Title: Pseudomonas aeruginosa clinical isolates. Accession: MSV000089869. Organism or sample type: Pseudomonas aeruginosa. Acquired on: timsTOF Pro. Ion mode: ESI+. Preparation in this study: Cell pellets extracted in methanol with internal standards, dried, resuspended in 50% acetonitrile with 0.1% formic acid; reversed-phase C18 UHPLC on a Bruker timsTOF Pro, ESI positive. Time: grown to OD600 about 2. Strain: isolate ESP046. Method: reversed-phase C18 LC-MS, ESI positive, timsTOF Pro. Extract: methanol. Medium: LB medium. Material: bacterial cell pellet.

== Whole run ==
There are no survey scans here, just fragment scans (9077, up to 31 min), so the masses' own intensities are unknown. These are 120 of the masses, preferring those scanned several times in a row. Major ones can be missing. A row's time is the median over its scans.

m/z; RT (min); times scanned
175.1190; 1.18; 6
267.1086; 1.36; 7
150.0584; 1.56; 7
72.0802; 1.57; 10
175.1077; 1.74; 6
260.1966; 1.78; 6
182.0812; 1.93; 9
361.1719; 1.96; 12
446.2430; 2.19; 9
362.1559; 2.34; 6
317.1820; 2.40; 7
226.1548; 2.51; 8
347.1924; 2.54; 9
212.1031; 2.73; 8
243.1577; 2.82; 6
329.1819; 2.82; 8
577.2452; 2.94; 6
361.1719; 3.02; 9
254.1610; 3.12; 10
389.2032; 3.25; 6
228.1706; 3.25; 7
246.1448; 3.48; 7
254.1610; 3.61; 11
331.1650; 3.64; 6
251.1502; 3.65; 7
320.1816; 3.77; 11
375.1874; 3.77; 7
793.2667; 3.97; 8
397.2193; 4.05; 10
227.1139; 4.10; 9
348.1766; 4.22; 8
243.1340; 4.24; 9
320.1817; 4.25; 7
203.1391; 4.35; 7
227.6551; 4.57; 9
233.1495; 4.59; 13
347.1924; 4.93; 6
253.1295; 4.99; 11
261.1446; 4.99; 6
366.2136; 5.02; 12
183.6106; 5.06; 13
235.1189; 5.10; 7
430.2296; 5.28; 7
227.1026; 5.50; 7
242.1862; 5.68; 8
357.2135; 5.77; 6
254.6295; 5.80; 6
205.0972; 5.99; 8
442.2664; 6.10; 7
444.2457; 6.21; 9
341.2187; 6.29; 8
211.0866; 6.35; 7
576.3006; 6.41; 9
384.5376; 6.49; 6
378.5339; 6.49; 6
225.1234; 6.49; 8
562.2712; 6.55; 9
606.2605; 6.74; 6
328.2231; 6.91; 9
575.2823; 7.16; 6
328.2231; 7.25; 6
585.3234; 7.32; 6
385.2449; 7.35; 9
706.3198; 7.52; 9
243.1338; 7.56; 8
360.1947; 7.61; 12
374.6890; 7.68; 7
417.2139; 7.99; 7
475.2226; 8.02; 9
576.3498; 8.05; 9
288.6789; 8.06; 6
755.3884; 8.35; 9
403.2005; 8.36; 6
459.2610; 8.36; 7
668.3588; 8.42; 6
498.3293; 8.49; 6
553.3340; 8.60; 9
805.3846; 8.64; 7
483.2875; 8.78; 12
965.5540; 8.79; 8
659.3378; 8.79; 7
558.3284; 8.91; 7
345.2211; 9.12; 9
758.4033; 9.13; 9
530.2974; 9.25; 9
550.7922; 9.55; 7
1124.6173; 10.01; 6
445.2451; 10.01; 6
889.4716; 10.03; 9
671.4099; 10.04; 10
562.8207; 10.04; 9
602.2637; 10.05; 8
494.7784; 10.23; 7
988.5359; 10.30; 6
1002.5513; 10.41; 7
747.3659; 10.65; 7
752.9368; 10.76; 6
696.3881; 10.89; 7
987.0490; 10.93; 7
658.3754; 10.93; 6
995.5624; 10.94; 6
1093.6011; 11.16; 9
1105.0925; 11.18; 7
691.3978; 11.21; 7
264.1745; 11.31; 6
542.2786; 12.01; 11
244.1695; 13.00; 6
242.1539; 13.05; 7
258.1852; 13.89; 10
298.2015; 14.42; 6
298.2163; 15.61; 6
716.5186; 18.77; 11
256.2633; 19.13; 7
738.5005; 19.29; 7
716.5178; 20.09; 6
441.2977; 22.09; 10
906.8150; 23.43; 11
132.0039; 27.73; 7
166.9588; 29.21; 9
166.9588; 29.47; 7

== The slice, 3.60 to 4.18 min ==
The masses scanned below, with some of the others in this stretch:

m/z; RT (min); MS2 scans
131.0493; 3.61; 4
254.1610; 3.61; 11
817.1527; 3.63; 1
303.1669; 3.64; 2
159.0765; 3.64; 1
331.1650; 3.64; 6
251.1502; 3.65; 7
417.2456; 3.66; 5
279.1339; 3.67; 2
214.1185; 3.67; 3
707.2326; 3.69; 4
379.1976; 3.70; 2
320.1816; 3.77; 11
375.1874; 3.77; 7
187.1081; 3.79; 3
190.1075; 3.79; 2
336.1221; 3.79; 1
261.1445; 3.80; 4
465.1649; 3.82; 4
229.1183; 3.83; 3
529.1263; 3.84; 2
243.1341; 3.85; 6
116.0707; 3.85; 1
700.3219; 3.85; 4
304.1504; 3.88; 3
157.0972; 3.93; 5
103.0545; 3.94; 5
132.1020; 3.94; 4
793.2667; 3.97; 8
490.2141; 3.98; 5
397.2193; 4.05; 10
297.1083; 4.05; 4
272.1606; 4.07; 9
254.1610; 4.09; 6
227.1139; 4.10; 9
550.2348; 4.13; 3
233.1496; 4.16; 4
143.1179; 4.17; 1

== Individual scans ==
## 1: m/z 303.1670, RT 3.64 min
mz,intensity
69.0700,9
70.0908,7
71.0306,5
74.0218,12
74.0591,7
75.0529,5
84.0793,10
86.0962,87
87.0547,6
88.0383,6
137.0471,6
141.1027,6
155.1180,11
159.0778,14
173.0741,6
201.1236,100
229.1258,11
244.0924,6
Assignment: Fragments with one fitting formula: 155.1180 C8H15N2O+, 141.1027 C7H13N2O+, 87.0547 C3H7N2O+, 86.0962 C5H12N+, 69.0700 C5H9+.

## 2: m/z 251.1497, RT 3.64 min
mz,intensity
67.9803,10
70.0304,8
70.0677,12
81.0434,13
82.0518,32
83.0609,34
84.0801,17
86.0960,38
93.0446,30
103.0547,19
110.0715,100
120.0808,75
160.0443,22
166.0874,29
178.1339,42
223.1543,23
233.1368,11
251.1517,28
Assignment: Ion C12H19N4O2+, likely [M+H]+ of C12H18N4O2; structure open. (p = 0.86). Class: Carboxylic acids and derivatives.
Chance of each structure for C12H18N4O2 [M+H]+: Cyclo(histidyl-leucyl), CC(C)CC1NC(=O)C(Cc2cnc[nH]2)NC1=O (44%); other (56%)
Peak formulas, by exact mass: 83.0609 = C4H7N2+; 84.0801 = C5H10N+; 86.0960 = C5H12N+; 93.0446 = C5H5N2+; 103.0547 = C8H7+; 110.0715 = C5H8N3+; 120.0808 = C8H10N+; 178.1339 = C10H16N3+ loss of C2H3NO2; 251.1517 = C12H19N4O2+ precursor

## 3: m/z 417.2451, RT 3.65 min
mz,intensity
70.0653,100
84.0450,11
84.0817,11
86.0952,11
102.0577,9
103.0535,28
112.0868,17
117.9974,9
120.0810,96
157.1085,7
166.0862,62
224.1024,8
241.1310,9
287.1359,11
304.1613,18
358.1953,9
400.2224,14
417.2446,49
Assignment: Fragments with one fitting formula: 157.1085 C6H13N4O+, 120.0810 C8H10N+, 112.0868 C5H10N3+, 84.0450 C4H6NO+, 70.0653 C4H8N+.

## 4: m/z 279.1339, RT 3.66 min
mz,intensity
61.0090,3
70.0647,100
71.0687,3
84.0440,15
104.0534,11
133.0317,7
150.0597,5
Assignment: [M+H]+ of C14H18N2O4; a weak lead is prolyltyrosine, O=C(O)C(Cc1ccc(O)cc1)NC(=O)C1CCCN1 or something close to it. (p = 0.65). Class: Carboxylic acids and derivatives.
Peak formulas, by exact mass: 70.0647 = C4H8N+; 84.0440 = C4H6NO+

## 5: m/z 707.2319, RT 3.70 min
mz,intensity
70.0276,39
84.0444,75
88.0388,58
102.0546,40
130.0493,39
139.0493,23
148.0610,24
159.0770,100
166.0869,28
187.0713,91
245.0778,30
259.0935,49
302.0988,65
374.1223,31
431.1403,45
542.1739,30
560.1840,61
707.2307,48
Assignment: Fragments with one fitting formula: 166.0869 C9H12NO2+, 159.0770 C6H11N2O3+, 102.0546 C4H8NO2+, 88.0388 C3H6NO2+, 84.0444 C4H6NO+.

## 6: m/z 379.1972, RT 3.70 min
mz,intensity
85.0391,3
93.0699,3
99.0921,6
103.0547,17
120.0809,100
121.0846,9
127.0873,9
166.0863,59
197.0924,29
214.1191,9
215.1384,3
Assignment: [M+H]+ of C18H26N4O5; a weak lead is Asn-Val-Phe, CC(C)C(NC(=O)C(N)CC(N)=O)C(=O)NC(Cc1ccccc1)C(=O)O or something close to it. (p = 0.51).
Chance of each structure for C18H26N4O5 [M+H]+: Asn-Val-Phe, CC(C)C(NC(=O)C(N)CC(N)=O)C(=O)NC(Cc1ccccc1)C(=O)O (32%); other (68%)
Peak formulas, by exact mass: 99.0921 = C5H11N2+; 103.0547 = C8H7+; 120.0809 = C8H10N+; 127.0873 = C6H11N2O+; 166.0863 = C9H12NO2+; 197.0924 = C9H13N2O3+; 214.1191 = C9H16N3O3+

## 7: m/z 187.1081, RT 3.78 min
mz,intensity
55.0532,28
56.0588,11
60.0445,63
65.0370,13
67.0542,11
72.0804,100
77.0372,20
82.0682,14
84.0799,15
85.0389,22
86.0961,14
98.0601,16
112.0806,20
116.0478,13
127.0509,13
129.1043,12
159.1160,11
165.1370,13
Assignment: Ion C8H15N2O3+, likely [M+H]+ of C8H14N2O3; structure open. (p = 0.84). Class: Carboxylic acids and derivatives.
Chance of each structure for C8H14N2O3 [M+H]+: 3-(hydroxymethyl)-6-propan-2-ylpiperazine-2,5-dione, CC(C)C1NC(=O)C(CO)NC1=O (38%); other (62%)
Peak formulas, by exact mass: 60.0445 = C2H6NO+; 67.0542 = C5H7+; 72.0804 = C4H10N+; 84.0799 = C5H10N+; 85.0389 = C3H5N2O+; 86.0961 = C5H12N+; 98.0601 = C5H8NO+ loss of C3H7NO2; 127.0509 = C5H7N2O2+ loss of C3H8O

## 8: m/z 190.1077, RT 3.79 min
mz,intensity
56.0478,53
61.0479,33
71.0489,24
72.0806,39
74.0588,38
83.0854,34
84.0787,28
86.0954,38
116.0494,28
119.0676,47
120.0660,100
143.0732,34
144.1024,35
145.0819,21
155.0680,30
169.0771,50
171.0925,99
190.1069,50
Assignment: The ion is C8H16NO4+.

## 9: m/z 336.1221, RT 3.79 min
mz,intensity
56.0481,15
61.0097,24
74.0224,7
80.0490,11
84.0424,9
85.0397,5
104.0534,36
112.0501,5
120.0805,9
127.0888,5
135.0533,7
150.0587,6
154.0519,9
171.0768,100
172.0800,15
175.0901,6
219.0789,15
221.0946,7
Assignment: Ion C12H22N3O6S+, likely [M+H]+ of C12H21N3O6S; structure open. (p = 0.83).
Chance of each structure for C12H21N3O6S [M+H]+: Met-Asp-Ala, CSCCC(N)C(=O)NC(CC(=O)O)C(=O)NC(C)C(=O)O (19%); Ala-Met-Asp, CSCCC(NC(=O)C(C)N)C(=O)NC(CC(=O)O)C(=O)O (11%); Met-Glu-Gly, CSCCC(N)C(=O)NC(CCC(=O)O)C(=O)NCC(=O)O (10%); Met-Ala-Asp, CSCCC(N)C(=O)NC(C)C(=O)NC(CC(=O)O)C(=O)O (4%); other (56%)
Peak formulas, by exact mass: 80.0490 = C5H6N+; 85.0397 = C3H5N2O+; 104.0534 = C4H10NS+; 112.0501 = C4H6N3O+; 120.0805 = C8H10N+; 150.0587 = C5H12NO2S+; 171.0768 = C7H11N2O3+; 175.0901 = C7H15N2OS+; 221.0946 = C8H17N2O3S+

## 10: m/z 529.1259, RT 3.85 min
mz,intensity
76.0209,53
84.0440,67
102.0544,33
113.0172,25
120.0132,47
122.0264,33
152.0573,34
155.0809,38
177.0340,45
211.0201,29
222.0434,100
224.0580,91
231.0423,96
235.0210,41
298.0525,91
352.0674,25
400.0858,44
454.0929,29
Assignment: Mass differences fit C2H5NO2 to 454.0929. Fragments with one fitting formula: 102.0544 C4H8NO2+, 84.0440 C4H6NO+.

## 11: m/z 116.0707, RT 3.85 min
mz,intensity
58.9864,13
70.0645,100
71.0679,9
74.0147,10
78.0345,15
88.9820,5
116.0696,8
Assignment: [M+H]+ of C5H9NO2; best candidate, uncertain: Proline, O=C(O)C1CCCN1. (p = 0.53). Class: Carboxylic acids and derivatives.
Chance of each structure for C5H9NO2 [M+H]+: Proline, O=C(O)C1CCCN1 (53%); Allylglycine, C=CCC(N)C(=O)O (4%); other (43%)
Peak formulas, by exact mass: 70.0645 = C4H8N+ loss of CH2O2; 116.0696 = C5H10NO2+ precursor

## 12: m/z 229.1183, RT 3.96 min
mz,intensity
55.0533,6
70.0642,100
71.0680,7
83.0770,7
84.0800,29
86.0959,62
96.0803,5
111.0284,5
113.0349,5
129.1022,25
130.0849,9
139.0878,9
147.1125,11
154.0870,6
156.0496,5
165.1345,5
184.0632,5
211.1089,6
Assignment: Ion C10H17N2O4+, likely [M+H]+ of C10H16N2O4; structure open. (p = 0.82). Class: Carboxylic acids and derivatives.
Peak formulas, by exact mass: 55.0533 = C4H7+; 84.0800 = C5H10N+; 86.0959 = C5H12N+; 96.0803 = C6H10N+; 113.0349 = C4H5N2O2+; 129.1022 = C6H13N2O+; 147.1125 = C6H15N2O2+ loss of C4H2O2; 154.0870 = C8H12NO2+ loss of C2H5NO2; 211.1089 = C10H15N2O3+ loss of H2O

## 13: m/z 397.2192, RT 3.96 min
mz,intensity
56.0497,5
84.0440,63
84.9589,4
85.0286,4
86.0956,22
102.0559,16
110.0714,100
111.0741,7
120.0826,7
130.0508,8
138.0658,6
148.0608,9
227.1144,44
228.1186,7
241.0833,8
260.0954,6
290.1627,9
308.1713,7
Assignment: Ion C17H29N6O5+, likely [M+H]+ of C17H28N6O5; structure open. (p = 0.97). Class: Polypeptides.
Chance of each structure for C17H28N6O5 [M+H]+: CCC(C)C(NC(=O)CN)C(=O)NC(Cc1cnc[nH]1)C(=O)NC(C)C(=O)O (in silico) (11%); other (89%)
Peak formulas, by exact mass: 56.0497 = C3H6N+; 84.0440 = C4H6NO+; 85.0286 = C4H5O2+; 86.0956 = C5H12N+; 102.0559 = C4H8NO2+; 110.0714 = C5H8N3+; 130.0508 = C5H8NO3+; 138.0658 = C6H8N3O+; 148.0608 = C5H10NO4+; 227.1144 = C9H15N4O3+; 308.1713 = C14H22N5O3+ loss of C3H7NO2

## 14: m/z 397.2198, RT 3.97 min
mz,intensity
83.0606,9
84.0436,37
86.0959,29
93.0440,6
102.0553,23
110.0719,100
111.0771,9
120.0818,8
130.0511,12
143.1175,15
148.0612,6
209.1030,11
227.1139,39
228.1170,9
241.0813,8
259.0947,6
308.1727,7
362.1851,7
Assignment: Ion C17H29N6O5+, likely [M+H]+ of C17H28N6O5; structure open. (p = 0.98). Class: Polypeptides.
Chance of each structure for C17H28N6O5 [M+H]+: CCC(C)C(NC(=O)CN)C(=O)NC(Cc1cnc[nH]1)C(=O)NC(C)C(=O)O (in silico) (11%); other (89%)
Peak formulas, by exact mass: 83.0606 = C4H7N2+; 84.0436 = C4H6NO+; 86.0959 = C5H12N+; 93.0440 = C5H5N2+; 102.0553 = C4H8NO2+; 110.0719 = C5H8N3+; 120.0818 = C8H10N+; 143.1175 = C7H15N2O+; 209.1030 = C9H13N4O2+; 227.1139 = C9H15N4O3+; 241.0813 = C10H13N2O5+; 308.1727 = C14H22N5O3+ loss of C3H7NO2

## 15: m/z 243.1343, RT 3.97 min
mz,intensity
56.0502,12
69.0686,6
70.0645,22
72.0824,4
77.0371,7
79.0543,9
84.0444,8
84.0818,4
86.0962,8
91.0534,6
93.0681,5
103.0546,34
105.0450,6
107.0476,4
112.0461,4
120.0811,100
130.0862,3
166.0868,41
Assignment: The ion is C11H19N2O4+. (p = 0.99).
Peak formulas, by exact mass: 56.0502 = C3H6N+; 70.0645 = C4H8N+; 79.0543 = C6H7+; 84.0444 = C4H6NO+; 86.0962 = C5H12N+; 91.0534 = C7H7+; 103.0546 = C8H7+; 105.0450 = C6H5N2+; 120.0811 = C8H10N+; 166.0868 = C9H12NO2+ loss of C2H7NO2

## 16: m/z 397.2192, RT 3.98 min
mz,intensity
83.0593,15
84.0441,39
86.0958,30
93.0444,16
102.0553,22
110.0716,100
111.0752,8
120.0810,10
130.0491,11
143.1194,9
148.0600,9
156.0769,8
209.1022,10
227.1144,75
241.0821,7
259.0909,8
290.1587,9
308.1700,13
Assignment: Ion C17H29N6O5+, likely [M+H]+ of C17H28N6O5; structure open. (p = 0.98). Class: Polypeptides.
Chance of each structure for C17H28N6O5 [M+H]+: CCC(C)C(NC(=O)CN)C(=O)NC(Cc1cnc[nH]1)C(=O)NC(C)C(=O)O (in silico) (11%); other (89%)
Peak formulas, by exact mass: 84.0441 = C4H6NO+; 86.0958 = C5H12N+; 93.0444 = C5H5N2+; 102.0553 = C4H8NO2+; 110.0716 = C5H8N3+; 120.0810 = C8H10N+; 130.0491 = C5H8NO3+; 148.0600 = C5H10NO4+; 156.0769 = C6H10N3O2+; 227.1144 = C9H15N4O3+; 241.0821 = C10H13N2O5+

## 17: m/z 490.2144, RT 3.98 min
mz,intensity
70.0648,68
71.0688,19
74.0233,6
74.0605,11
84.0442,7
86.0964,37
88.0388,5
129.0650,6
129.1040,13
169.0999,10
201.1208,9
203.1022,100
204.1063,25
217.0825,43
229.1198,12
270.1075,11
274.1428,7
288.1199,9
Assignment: Ion C19H32N5O10+, likely [M+H]+ of C19H31N5O10; structure open. (p = 0.95). Class: Polypeptides.
Peak formulas, by exact mass: 70.0648 = C4H8N+; 74.0233 = C2H4NO2+; 74.0605 = C3H8NO+; 84.0442 = C4H6NO+; 86.0964 = C5H12N+; 88.0388 = C3H6NO2+; 203.1022 = C8H15N2O4+; 217.0825 = C8H13N2O5+; 288.1199 = C11H18N3O6+

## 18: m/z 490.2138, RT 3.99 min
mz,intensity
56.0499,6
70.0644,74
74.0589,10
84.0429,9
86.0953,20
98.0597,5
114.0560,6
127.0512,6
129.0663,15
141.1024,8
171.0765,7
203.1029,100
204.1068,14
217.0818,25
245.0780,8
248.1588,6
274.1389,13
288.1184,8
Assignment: Ion C19H32N5O10+, likely [M+H]+ of C19H31N5O10; structure open. (p = 0.95). Class: Polypeptides.
Peak formulas, by exact mass: 56.0499 = C3H6N+; 70.0644 = C4H8N+; 98.0597 = C5H8NO+; 114.0560 = C5H8NO2+; 127.0512 = C5H7N2O2+; 129.0663 = C5H9N2O2+; 141.1024 = C7H13N2O+; 171.0765 = C7H11N2O3+; 203.1029 = C8H15N2O4+; 217.0818 = C8H13N2O5+; 245.0780 = C9H13N2O6+; 274.1389 = C11H20N3O5+; 288.1184 = C11H18N3O6+

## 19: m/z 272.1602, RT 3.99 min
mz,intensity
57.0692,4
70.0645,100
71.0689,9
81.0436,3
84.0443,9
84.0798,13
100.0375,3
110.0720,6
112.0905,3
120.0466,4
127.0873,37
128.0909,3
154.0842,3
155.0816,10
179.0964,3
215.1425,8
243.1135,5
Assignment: Ion C12H22N3O4+, likely [M+H]+ of C12H21N3O4; structure open. (p = 0.94). Class: Polypeptides.
Chance of each structure for C12H21N3O4 [M+H]+: Gly-Pro-Val, CC(C)C(NC(=O)C1CCCN1C(=O)CN)C(=O)O (53%); other (47%)
Peak formulas, by exact mass: 70.0645 = C4H8N+; 84.0443 = C4H6NO+; 110.0720 = C5H8N3+; 127.0873 = C6H11N2O+; 155.0816 = C7H11N2O2+

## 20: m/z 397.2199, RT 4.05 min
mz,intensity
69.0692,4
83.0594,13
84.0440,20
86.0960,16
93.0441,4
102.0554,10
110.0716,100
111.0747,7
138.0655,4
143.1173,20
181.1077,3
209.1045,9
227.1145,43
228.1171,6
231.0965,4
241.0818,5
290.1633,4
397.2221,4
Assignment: Ion C17H29N6O5+, likely [M+H]+ of C17H28N6O5; structure open. (p = 0.98). Class: Polypeptides.
Chance of each structure for C17H28N6O5 [M+H]+: CCC(C)C(NC(=O)CN)C(=O)NC(Cc1cnc[nH]1)C(=O)NC(C)C(=O)O (in silico) (11%); other (89%)
Peak formulas, by exact mass: 69.0692 = C5H9+; 84.0440 = C4H6NO+; 86.0960 = C5H12N+; 102.0554 = C4H8NO2+; 110.0716 = C5H8N3+; 143.1173 = C7H15N2O+; 227.1145 = C9H15N4O3+; 241.0818 = C10H13N2O5+; 397.2221 = C17H29N6O5+ precursor

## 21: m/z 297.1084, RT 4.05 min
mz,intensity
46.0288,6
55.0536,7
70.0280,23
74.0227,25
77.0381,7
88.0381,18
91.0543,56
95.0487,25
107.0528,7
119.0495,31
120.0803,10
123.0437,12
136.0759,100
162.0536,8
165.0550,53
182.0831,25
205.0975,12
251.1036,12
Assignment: Ion C13H17N2O6+, likely [M+H]+ of C13H16N2O6; structure open. (p = 0.92).
Chance of each structure for C13H16N2O6 [M+H]+: NC(CC(=O)NC(Cc1ccc(O)cc1)C(=O)O)C(=O)O (52%); Aspartyltyrosine, NC(CC(=O)O)C(=O)NC(Cc1ccc(O)cc1)C(=O)O (16%); other (32%)
Peak formulas, by exact mass: 46.0288 = CH4NO+; 55.0536 = C4H7+; 70.0280 = C3H4NO+; 77.0381 = C6H5+; 91.0543 = C7H7+; 95.0487 = C6H7O+; 119.0495 = C8H7O+; 120.0803 = C8H10N+; 123.0437 = C7H7O2+; 136.0759 = C8H10NO+; 165.0550 = C9H9O3+; 182.0831 = C12H10N2+•; 205.0975 = C11H13N2O2+ loss of C2H4O4; 251.1036 = C12H15N2O4+ loss of CH2O2

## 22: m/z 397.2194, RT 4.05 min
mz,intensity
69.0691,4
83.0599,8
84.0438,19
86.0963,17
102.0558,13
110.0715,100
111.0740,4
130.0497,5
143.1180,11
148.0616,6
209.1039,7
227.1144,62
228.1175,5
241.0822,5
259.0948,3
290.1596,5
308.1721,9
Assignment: Ion C17H29N6O5+, likely [M+H]+ of C17H28N6O5; structure open. (p = 0.99). Class: Polypeptides.
Chance of each structure for C17H28N6O5 [M+H]+: CCC(C)C(NC(=O)CN)C(=O)NC(Cc1cnc[nH]1)C(=O)NC(C)C(=O)O (in silico) (11%); other (89%)
Peak formulas, by exact mass: 83.0599 = C4H7N2+; 84.0438 = C4H6NO+; 86.0963 = C5H12N+; 102.0558 = C4H8NO2+; 110.0715 = C5H8N3+; 130.0497 = C5H8NO3+; 143.1180 = C7H15N2O+; 148.0616 = C6H6N5+; 209.1039 = C9H13N4O2+; 227.1144 = C9H15N4O3+; 241.0822 = C10H13N2O5+; 308.1721 = C14H22N5O3+ loss of C3H7NO2

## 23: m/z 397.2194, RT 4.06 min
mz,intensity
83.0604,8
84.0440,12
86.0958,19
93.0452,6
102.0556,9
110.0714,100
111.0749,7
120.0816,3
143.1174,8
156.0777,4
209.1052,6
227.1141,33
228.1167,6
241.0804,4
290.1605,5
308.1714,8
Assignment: Ion C17H29N6O5+, likely [M+H]+ of C17H28N6O5; structure open. (p = 0.96). Class: Polypeptides.
Chance of each structure for C17H28N6O5 [M+H]+: CC(C)CC(NC(=O)CN)C(=O)NC(Cc1cnc[nH]1)C(=O)NC(C)C(=O)O (in silico) (12%); CCC(C)C(NC(=O)CN)C(=O)NC(Cc1cnc[nH]1)C(=O)NC(C)C(=O)O (in silico) (10%); other (78%)
Peak formulas, by exact mass: 83.0604 = C4H7N2+; 84.0440 = C4H6NO+; 86.0958 = C5H12N+; 93.0452 = C5H5N2+; 102.0556 = C4H8NO2+; 110.0714 = C5H8N3+; 143.1174 = C7H15N2O+; 156.0777 = C6H10N3O2+; 227.1141 = C9H15N4O3+; 290.1605 = C14H20N5O2+; 308.1714 = C14H22N5O3+ loss of C3H7NO2

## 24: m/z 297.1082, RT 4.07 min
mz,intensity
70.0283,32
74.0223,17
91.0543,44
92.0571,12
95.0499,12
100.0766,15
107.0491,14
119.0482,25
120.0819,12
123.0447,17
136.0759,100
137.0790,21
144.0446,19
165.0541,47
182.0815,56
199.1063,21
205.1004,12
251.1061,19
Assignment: Ion C13H17N2O6+, likely [M+H]+ of C13H16N2O6; structure open. (p = 0.91).
Chance of each structure for C13H16N2O6 [M+H]+: NC(CC(=O)NC(Cc1ccc(O)cc1)C(=O)O)C(=O)O (52%); Aspartyltyrosine, NC(CC(=O)O)C(=O)NC(Cc1ccc(O)cc1)C(=O)O (16%); other (32%)
Peak formulas, by exact mass: 70.0283 = C3H4NO+; 91.0543 = C7H7+; 95.0499 = C6H7O+; 100.0766 = C5H10NO+; 107.0491 = C7H7O+; 123.0447 = C7H7O2+; 136.0759 = C8H10NO+; 144.0446 = C9H6NO+; 165.0541 = C9H9O3+; 182.0815 = C9H12NO3+

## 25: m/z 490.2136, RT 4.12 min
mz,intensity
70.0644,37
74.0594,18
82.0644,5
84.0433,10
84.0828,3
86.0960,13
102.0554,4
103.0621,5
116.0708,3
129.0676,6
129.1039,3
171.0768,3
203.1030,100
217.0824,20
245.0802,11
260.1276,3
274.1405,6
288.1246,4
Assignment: Ion C19H32N5O10+, likely [M+H]+ of C19H31N5O10; structure open. (p = 0.94). Class: Polypeptides.
Peak formulas, by exact mass: 70.0644 = C4H8N+; 74.0594 = C3H8NO+; 82.0644 = C5H8N+; 86.0960 = C5H12N+; 203.1030 = C8H15N2O4+; 217.0824 = C8H13N2O5+; 245.0802 = C14H13O4+; 274.1405 = C11H20N3O5+

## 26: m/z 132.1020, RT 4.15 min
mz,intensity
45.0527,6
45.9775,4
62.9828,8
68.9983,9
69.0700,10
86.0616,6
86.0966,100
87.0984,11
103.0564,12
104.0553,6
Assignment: Ion C6H14NO2+, likely [M+H]+ of C6H13NO2; structure open. (p = 0.96). Class: Carboxylic acids and derivatives.
Chance of each structure for C6H13NO2 [M+H]+: Leucine, CC(C)CC(N)C(=O)O (26%); other (74%)
Peak formulas, by exact mass: 69.0700 = C5H9+ loss of CH5NO2; 86.0966 = C5H12N+ loss of CH2O2

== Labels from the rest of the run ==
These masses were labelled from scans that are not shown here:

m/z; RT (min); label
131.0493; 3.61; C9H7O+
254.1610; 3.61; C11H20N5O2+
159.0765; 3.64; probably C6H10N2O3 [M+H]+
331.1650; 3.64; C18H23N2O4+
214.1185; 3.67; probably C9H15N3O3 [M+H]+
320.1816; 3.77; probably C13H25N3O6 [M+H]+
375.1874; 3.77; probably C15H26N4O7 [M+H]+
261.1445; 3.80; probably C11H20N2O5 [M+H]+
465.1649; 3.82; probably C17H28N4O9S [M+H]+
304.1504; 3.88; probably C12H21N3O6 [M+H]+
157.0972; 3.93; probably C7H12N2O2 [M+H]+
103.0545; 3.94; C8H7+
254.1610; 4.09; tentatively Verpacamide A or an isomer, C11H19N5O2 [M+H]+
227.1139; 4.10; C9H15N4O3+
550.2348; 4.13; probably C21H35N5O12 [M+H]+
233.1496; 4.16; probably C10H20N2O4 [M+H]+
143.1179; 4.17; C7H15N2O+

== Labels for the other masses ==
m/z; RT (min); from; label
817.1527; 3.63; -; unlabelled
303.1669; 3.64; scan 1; unlabelled
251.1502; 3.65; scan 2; probably C12H18N4O2 [M+H]+
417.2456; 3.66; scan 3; unlabelled
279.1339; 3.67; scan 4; tentatively prolyltyrosine or an isomer, C14H18N2O4 [M+H]+
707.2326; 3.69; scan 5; unlabelled
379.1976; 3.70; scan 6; tentatively Asn-Val-Phe or an isomer, C18H26N4O5 [M+H]+
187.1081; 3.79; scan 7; probably C8H14N2O3 [M+H]+
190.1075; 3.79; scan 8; probably C8H16NO4+
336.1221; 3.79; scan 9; probably C12H21N3O6S [M+H]+
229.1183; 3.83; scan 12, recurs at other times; probably C10H16N2O4 [M+H]+ (perhaps background, or a peak's tail)
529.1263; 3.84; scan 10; unlabelled
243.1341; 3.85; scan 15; C11H19N2O4+
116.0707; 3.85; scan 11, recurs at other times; tentatively Proline, C5H9NO2 [M+H]+ (perhaps background, or a peak's tail)
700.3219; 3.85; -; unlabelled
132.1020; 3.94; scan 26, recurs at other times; probably C6H13NO2 [M+H]+ (perhaps background, or a peak's tail)
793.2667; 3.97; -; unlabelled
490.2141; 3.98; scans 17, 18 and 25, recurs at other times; probably C19H31N5O10 [M+H]+ (perhaps background, or a peak's tail)
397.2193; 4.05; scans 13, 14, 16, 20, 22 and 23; probably C17H28N6O5 [M+H]+
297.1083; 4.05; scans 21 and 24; probably C13H16N2O6 [M+H]+
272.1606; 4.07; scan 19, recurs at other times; probably C12H21N3O4 [M+H]+ (perhaps background, or a peak's tail)